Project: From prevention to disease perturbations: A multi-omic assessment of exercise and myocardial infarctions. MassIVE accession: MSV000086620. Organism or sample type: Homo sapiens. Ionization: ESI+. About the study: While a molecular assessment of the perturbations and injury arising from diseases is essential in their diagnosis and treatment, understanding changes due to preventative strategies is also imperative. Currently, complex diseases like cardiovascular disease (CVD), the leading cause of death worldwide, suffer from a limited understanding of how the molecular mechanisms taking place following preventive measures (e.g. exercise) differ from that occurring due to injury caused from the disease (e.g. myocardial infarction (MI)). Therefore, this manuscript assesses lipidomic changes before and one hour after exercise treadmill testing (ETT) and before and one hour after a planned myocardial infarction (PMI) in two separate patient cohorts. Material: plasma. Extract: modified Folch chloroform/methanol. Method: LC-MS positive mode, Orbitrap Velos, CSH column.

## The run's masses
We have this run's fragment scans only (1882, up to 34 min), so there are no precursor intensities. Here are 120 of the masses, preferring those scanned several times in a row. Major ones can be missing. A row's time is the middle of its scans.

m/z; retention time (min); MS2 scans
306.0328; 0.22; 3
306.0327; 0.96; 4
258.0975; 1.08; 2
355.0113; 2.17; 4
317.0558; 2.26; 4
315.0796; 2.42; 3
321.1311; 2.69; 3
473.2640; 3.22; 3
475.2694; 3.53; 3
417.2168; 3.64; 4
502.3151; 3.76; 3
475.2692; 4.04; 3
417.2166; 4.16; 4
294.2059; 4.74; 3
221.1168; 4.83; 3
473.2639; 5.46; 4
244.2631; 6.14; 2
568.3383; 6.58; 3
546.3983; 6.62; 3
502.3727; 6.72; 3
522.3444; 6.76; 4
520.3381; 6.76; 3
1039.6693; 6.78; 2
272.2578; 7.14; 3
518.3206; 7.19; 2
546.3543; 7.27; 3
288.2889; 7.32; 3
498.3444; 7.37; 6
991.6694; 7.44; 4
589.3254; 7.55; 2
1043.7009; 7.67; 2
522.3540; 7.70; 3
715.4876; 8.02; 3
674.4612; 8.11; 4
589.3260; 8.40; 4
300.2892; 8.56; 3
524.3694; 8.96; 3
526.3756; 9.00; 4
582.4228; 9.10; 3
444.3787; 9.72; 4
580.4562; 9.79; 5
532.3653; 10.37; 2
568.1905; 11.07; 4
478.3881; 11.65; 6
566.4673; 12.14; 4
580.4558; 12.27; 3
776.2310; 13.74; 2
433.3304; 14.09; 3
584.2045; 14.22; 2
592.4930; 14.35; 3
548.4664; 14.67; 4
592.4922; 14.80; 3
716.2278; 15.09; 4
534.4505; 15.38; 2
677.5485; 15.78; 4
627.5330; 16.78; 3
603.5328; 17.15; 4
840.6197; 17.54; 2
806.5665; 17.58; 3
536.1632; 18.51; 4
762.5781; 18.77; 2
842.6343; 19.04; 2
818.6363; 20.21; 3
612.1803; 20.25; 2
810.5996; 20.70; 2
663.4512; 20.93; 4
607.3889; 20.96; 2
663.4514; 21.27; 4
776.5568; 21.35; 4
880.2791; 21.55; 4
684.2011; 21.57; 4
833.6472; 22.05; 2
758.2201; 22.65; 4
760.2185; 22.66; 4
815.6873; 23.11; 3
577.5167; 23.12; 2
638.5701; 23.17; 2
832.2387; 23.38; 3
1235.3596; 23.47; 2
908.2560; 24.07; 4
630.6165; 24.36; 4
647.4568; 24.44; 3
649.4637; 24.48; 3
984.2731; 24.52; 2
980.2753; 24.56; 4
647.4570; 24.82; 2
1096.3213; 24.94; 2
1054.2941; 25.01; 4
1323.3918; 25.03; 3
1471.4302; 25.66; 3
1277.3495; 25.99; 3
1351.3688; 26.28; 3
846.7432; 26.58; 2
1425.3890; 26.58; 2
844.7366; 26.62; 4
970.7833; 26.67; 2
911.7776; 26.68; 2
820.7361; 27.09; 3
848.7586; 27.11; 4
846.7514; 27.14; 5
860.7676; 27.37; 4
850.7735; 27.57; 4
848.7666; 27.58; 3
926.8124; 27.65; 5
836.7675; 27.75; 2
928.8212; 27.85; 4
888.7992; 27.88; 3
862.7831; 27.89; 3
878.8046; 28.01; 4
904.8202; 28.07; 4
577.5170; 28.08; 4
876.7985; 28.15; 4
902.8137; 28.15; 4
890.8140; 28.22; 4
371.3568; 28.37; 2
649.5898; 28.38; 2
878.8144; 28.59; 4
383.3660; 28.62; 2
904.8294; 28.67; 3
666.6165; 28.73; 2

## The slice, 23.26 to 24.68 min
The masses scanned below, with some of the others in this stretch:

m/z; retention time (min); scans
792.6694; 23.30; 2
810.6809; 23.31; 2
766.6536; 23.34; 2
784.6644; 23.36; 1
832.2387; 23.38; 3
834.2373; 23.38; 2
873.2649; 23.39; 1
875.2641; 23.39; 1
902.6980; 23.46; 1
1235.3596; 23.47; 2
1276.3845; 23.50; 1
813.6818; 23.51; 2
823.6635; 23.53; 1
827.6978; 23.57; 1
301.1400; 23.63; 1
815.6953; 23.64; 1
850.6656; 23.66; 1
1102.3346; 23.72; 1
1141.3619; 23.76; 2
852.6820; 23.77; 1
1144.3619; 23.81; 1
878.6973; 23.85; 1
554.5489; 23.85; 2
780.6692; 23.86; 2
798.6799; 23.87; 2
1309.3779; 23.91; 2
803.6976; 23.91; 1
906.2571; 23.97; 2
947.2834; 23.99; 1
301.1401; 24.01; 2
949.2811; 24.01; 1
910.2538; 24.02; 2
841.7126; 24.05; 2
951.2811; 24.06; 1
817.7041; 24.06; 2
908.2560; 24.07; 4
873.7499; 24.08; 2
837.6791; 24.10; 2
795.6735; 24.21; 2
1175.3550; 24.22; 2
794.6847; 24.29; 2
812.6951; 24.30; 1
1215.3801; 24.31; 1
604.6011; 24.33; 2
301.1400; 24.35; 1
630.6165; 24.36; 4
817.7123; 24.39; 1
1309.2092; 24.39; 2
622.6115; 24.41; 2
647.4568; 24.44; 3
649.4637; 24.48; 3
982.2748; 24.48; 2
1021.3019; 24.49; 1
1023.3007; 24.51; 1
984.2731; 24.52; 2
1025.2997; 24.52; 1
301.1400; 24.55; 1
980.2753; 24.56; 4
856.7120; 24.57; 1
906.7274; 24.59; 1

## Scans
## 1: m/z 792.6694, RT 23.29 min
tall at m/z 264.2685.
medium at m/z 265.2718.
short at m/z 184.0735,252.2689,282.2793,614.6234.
A weak lead: HexCer 42:2;O2, C48H91NO8, [M+H-H2O]+.
Annotated peaks: m/z 252.2689 C17H34N+; m/z 264.2685 C18H34N+; m/z 282.2793 C18H36NO+; m/z 614.6234 C42H80NO+

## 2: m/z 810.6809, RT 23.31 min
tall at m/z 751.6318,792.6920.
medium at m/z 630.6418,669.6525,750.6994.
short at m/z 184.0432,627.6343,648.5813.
Best ion formula, uncertain: C48H92NO8+. This scan alone may not settle the call.
Annotated peaks: m/z 669.6525 C46H85O2+; m/z 751.6318 C45H85NO7+•

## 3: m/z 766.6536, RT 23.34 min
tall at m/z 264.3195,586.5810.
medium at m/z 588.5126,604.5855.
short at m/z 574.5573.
Ion formula C46H88NO7+; adduct and structure open. This scan alone may not settle the call.

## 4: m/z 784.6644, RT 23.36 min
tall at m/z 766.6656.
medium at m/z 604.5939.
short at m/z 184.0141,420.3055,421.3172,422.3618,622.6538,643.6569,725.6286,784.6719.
Best ion formula, uncertain: C46H90NO8+. Some main peaks are unassigned, so the spectrum may be mixed.

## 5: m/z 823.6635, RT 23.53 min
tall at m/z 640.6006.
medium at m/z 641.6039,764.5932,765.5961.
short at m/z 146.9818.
Likely formula C46H93N2O6P ([M+Na]+, ion C46H93N2NaO6P+). Class: Sphingolipids.
Annotated peaks: m/z 146.9818 C2H5NaO4P+; m/z 764.5932 C43H84NNaO6P+

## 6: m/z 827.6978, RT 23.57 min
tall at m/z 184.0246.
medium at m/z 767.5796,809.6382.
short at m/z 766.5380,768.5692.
Best ion formula, uncertain: C48H96N2O6P+. This scan alone may not settle the call.

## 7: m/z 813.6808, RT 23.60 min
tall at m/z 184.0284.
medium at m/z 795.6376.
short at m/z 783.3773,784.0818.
Likely formula C47H93N2O6P ([M+H]+, ion C47H94N2O6P+). Class: Sphingolipids. This scan alone may not settle the call.
Annotated peaks: m/z 184.0284 C8H9O3P+•

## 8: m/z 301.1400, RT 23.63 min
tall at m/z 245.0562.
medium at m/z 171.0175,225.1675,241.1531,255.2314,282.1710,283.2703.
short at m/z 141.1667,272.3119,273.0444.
Best ion formula, uncertain: C16H22NaO4+. This scan alone may not settle the call.

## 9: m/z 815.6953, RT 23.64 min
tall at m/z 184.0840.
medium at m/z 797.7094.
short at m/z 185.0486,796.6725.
A weak lead: SM 42:1;O2, C47H95N2O6P, [M+H]+. This scan alone may not settle the call.
Annotated peaks: m/z 184.0840 C8H12N2O3+•

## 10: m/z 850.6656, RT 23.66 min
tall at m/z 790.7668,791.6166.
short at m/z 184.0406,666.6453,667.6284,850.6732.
Ion formula C50H93NO7P+; adduct and structure open. This scan alone may not settle the call. Some main peaks are unassigned, so the spectrum may be mixed.

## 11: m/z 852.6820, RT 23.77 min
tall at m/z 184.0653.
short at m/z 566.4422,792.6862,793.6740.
Best ion formula, uncertain: C50H95NO7P+. Class: Glycerophospholipids.

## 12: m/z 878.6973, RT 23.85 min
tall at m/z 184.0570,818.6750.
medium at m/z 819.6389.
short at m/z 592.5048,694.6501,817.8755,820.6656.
Best ion formula, uncertain: C52H97NO7P+. This scan alone may not settle the call.

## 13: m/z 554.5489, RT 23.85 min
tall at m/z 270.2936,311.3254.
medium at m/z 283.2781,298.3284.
Best ion formula, uncertain: C35H72NO3+. This scan alone may not settle the call.

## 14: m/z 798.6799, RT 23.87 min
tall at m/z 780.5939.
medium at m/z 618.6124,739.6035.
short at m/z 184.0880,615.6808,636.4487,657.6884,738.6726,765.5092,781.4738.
Best ion formula, uncertain: C47H92NO8+.

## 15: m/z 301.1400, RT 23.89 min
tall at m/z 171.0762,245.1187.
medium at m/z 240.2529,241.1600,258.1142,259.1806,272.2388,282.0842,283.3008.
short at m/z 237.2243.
Best ion formula, uncertain: C16H22NaO4+. This scan alone may not settle the call.

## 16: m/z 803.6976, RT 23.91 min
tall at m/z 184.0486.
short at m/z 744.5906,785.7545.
A weak lead: SM 41:0;O2, C46H95N2O6P, [M+H]+.

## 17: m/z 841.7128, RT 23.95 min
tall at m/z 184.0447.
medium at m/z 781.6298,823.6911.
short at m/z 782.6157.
Ion formula C49H98N2O6P+; adduct and structure open. This scan alone may not settle the call.

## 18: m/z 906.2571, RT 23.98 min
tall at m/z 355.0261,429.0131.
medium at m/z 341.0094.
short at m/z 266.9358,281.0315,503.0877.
Likely siloxane background ion. This scan alone may not settle the call.

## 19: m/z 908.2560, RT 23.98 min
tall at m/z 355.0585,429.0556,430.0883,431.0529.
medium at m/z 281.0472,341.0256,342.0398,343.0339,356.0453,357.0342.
Likely siloxane background ion. This scan alone may not settle the call.

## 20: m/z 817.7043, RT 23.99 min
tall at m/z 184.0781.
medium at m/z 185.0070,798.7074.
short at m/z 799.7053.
Best ion formula, uncertain: C47H96N2O6P+. The selected precursor is its M+2 isotope peak.

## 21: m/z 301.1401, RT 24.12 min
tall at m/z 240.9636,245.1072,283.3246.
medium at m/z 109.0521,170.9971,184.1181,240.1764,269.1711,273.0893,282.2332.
Best ion formula, uncertain: C16H22NaO4+. This scan alone may not settle the call.

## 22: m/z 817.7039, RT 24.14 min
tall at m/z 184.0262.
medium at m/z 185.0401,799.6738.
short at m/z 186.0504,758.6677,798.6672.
Best ion formula, uncertain: C47H96N2O6P+. The selected precursor is its M+2 isotope peak.

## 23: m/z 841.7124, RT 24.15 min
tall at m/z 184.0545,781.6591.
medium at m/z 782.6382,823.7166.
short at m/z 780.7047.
Best ion formula, uncertain: C49H98N2O6P+. Some main peaks are unassigned, so the spectrum may be mixed.

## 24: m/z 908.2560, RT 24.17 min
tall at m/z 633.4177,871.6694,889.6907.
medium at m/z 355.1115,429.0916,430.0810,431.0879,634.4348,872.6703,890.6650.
Likely siloxane background ion. This scan alone may not settle the call.

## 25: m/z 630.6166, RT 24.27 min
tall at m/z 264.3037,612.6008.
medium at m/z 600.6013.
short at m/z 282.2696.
Best ion formula, uncertain: C42H80NO2+.

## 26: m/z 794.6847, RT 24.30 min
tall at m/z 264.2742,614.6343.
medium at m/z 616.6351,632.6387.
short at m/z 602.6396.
Ion formula C48H92NO7+; adduct and structure open. This scan alone may not settle the call.

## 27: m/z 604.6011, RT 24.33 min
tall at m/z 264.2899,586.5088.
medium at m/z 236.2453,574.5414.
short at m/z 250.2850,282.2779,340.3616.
Best ion formula, uncertain: C40H78NO2+. This scan alone may not settle the call. Some main peaks are unassigned, so the spectrum may be mixed.

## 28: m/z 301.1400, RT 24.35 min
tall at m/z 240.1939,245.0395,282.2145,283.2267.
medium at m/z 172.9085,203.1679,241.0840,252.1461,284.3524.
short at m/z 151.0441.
Best ion formula, uncertain: C16H22NaO4+. This scan alone may not settle the call.

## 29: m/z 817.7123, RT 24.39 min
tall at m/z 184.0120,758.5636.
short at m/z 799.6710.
Best ion formula, uncertain: C47H98N2O6P+. This scan alone may not settle the call.

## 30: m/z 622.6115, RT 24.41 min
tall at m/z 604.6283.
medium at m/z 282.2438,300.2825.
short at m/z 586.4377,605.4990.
Best ion formula, uncertain: C40H80NO3+. Some main peaks are unassigned, so the spectrum may be mixed.

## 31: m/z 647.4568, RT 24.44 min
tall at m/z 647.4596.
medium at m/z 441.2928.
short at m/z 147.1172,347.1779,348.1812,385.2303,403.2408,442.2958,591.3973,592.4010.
Precursor loses C4H8 to 591.3973. Fragments with one fitting formula: 147.1172 C11H15+. Formula: undetermined. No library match.

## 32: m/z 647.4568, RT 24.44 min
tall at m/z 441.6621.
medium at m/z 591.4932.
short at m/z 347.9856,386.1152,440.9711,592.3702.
Ion formula C42H64O3P+; adduct and structure open. This scan alone may not settle the call. Some main peaks are unassigned, so the spectrum may be mixed.

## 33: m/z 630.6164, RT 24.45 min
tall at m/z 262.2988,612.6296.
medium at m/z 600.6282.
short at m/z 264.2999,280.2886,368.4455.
Ion formula C42H80NO2+; adduct and structure open. This scan alone may not settle the call. Some main peaks are unassigned, so the spectrum may be mixed.

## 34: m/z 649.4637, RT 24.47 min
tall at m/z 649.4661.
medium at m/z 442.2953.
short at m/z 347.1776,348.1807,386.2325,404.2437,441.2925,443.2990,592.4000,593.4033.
Best ion formula, uncertain: C42H64O3P+. The selected precursor is its M+2 isotope peak.

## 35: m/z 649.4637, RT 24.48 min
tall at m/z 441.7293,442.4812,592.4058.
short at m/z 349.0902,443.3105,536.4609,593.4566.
Best ion formula, uncertain: C42H64O3P+. The selected precursor is its M+2 isotope peak.

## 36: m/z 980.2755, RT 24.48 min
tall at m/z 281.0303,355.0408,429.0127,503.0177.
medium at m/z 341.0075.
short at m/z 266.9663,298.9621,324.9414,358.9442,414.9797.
Likely siloxane background ion. This scan alone may not settle the call.

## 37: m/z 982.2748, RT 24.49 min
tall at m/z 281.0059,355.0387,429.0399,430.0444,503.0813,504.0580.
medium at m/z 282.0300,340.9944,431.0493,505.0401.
Likely siloxane background ion. This scan alone may not settle the call.

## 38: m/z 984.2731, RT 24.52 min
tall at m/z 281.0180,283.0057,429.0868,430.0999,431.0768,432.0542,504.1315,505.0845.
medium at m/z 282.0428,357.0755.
Likely siloxane background ion. This scan alone may not settle the call.

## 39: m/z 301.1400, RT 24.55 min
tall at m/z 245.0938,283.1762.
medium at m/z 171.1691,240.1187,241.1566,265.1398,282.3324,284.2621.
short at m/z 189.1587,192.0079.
Best ion formula, uncertain: C16H22NaO4+.

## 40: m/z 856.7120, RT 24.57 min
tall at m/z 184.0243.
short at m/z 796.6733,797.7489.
Best ion formula, uncertain: C50H99NO7P+. This scan alone may not settle the call.

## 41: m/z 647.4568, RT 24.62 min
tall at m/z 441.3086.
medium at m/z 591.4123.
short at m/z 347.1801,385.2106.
Ion formula C42H64O3P+; adduct and structure open. This scan alone may not settle the call.

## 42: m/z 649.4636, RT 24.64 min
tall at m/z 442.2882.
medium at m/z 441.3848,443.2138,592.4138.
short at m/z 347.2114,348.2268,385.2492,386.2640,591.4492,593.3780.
Best ion formula, uncertain: C42H64O3P+. The selected precursor is its M+2 isotope peak.

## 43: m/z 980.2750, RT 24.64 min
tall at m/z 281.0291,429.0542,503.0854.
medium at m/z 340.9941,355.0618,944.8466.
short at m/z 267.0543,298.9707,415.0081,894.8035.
Likely siloxane background ion. This scan alone may not settle the call.

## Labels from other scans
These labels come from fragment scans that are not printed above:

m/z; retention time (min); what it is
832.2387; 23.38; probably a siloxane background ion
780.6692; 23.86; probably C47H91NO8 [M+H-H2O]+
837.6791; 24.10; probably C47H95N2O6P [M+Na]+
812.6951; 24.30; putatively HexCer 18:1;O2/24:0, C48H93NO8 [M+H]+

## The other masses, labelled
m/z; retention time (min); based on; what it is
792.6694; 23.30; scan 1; tentatively HexCer 42:2;O2, C48H91NO8 [M+H-H2O]+
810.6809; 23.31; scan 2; tentatively C48H92NO8+
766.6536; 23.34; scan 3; probably C46H88NO7+
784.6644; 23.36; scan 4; tentatively C46H90NO8+ (the spectrum may be mixed)
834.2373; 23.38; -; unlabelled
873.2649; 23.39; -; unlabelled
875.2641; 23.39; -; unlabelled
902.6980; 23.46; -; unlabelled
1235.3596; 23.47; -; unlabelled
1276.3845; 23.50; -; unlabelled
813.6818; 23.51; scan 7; probably C47H93N2O6P [M+H]+
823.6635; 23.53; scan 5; probably C46H93N2O6P [M+Na]+
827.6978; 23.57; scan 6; tentatively C48H96N2O6P+
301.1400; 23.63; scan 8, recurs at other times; tentatively C16H22NaO4+ (perhaps background, or a peak's tail)
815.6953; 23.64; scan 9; tentatively SM 42:1;O2, C47H95N2O6P [M+H]+
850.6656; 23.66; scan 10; probably C50H93NO7P+ (the spectrum may be mixed)
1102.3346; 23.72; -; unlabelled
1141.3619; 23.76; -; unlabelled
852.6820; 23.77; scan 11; tentatively C50H95NO7P+
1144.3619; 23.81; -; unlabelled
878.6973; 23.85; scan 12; tentatively C52H97NO7P+
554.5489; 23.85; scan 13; tentatively C35H72NO3+
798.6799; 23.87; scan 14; tentatively C47H92NO8+
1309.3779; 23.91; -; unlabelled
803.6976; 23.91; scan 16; tentatively SM 41:0;O2, C46H95N2O6P [M+H]+
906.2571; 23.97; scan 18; probably a siloxane background ion
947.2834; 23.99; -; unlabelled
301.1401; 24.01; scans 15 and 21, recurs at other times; tentatively C16H22NaO4+ (perhaps background, or a peak's tail)
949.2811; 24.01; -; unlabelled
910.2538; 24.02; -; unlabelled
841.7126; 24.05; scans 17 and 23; probably C49H98N2O6P+
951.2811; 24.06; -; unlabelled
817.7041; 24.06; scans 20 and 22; perhaps an isotope peak of C47H96N2O6P+
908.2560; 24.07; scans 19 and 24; probably a siloxane background ion
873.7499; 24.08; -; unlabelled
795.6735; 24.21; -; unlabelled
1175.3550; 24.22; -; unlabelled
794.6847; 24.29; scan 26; probably C48H92NO7+
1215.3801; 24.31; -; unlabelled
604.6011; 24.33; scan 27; tentatively C40H78NO2+ (the spectrum may be mixed)
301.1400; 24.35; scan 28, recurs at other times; tentatively C16H22NaO4+ (perhaps background, or a peak's tail)
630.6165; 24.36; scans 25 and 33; tentatively C42H80NO2+
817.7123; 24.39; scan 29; tentatively C47H98N2O6P+
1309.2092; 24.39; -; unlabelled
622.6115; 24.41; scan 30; tentatively C40H80NO3+ (the spectrum may be mixed)
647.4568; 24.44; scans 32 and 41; probably C42H64O3P+ (the spectrum may be mixed)
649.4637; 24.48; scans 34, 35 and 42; perhaps an isotope peak of C42H64O3P+
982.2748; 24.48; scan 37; probably a siloxane background ion
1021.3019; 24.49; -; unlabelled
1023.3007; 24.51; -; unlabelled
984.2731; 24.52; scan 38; probably a siloxane background ion
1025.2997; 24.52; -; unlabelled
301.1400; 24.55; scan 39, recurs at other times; tentatively C16H22NaO4+ (perhaps background, or a peak's tail)
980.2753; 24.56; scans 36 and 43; probably a siloxane background ion
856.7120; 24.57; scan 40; tentatively C50H99NO7P+
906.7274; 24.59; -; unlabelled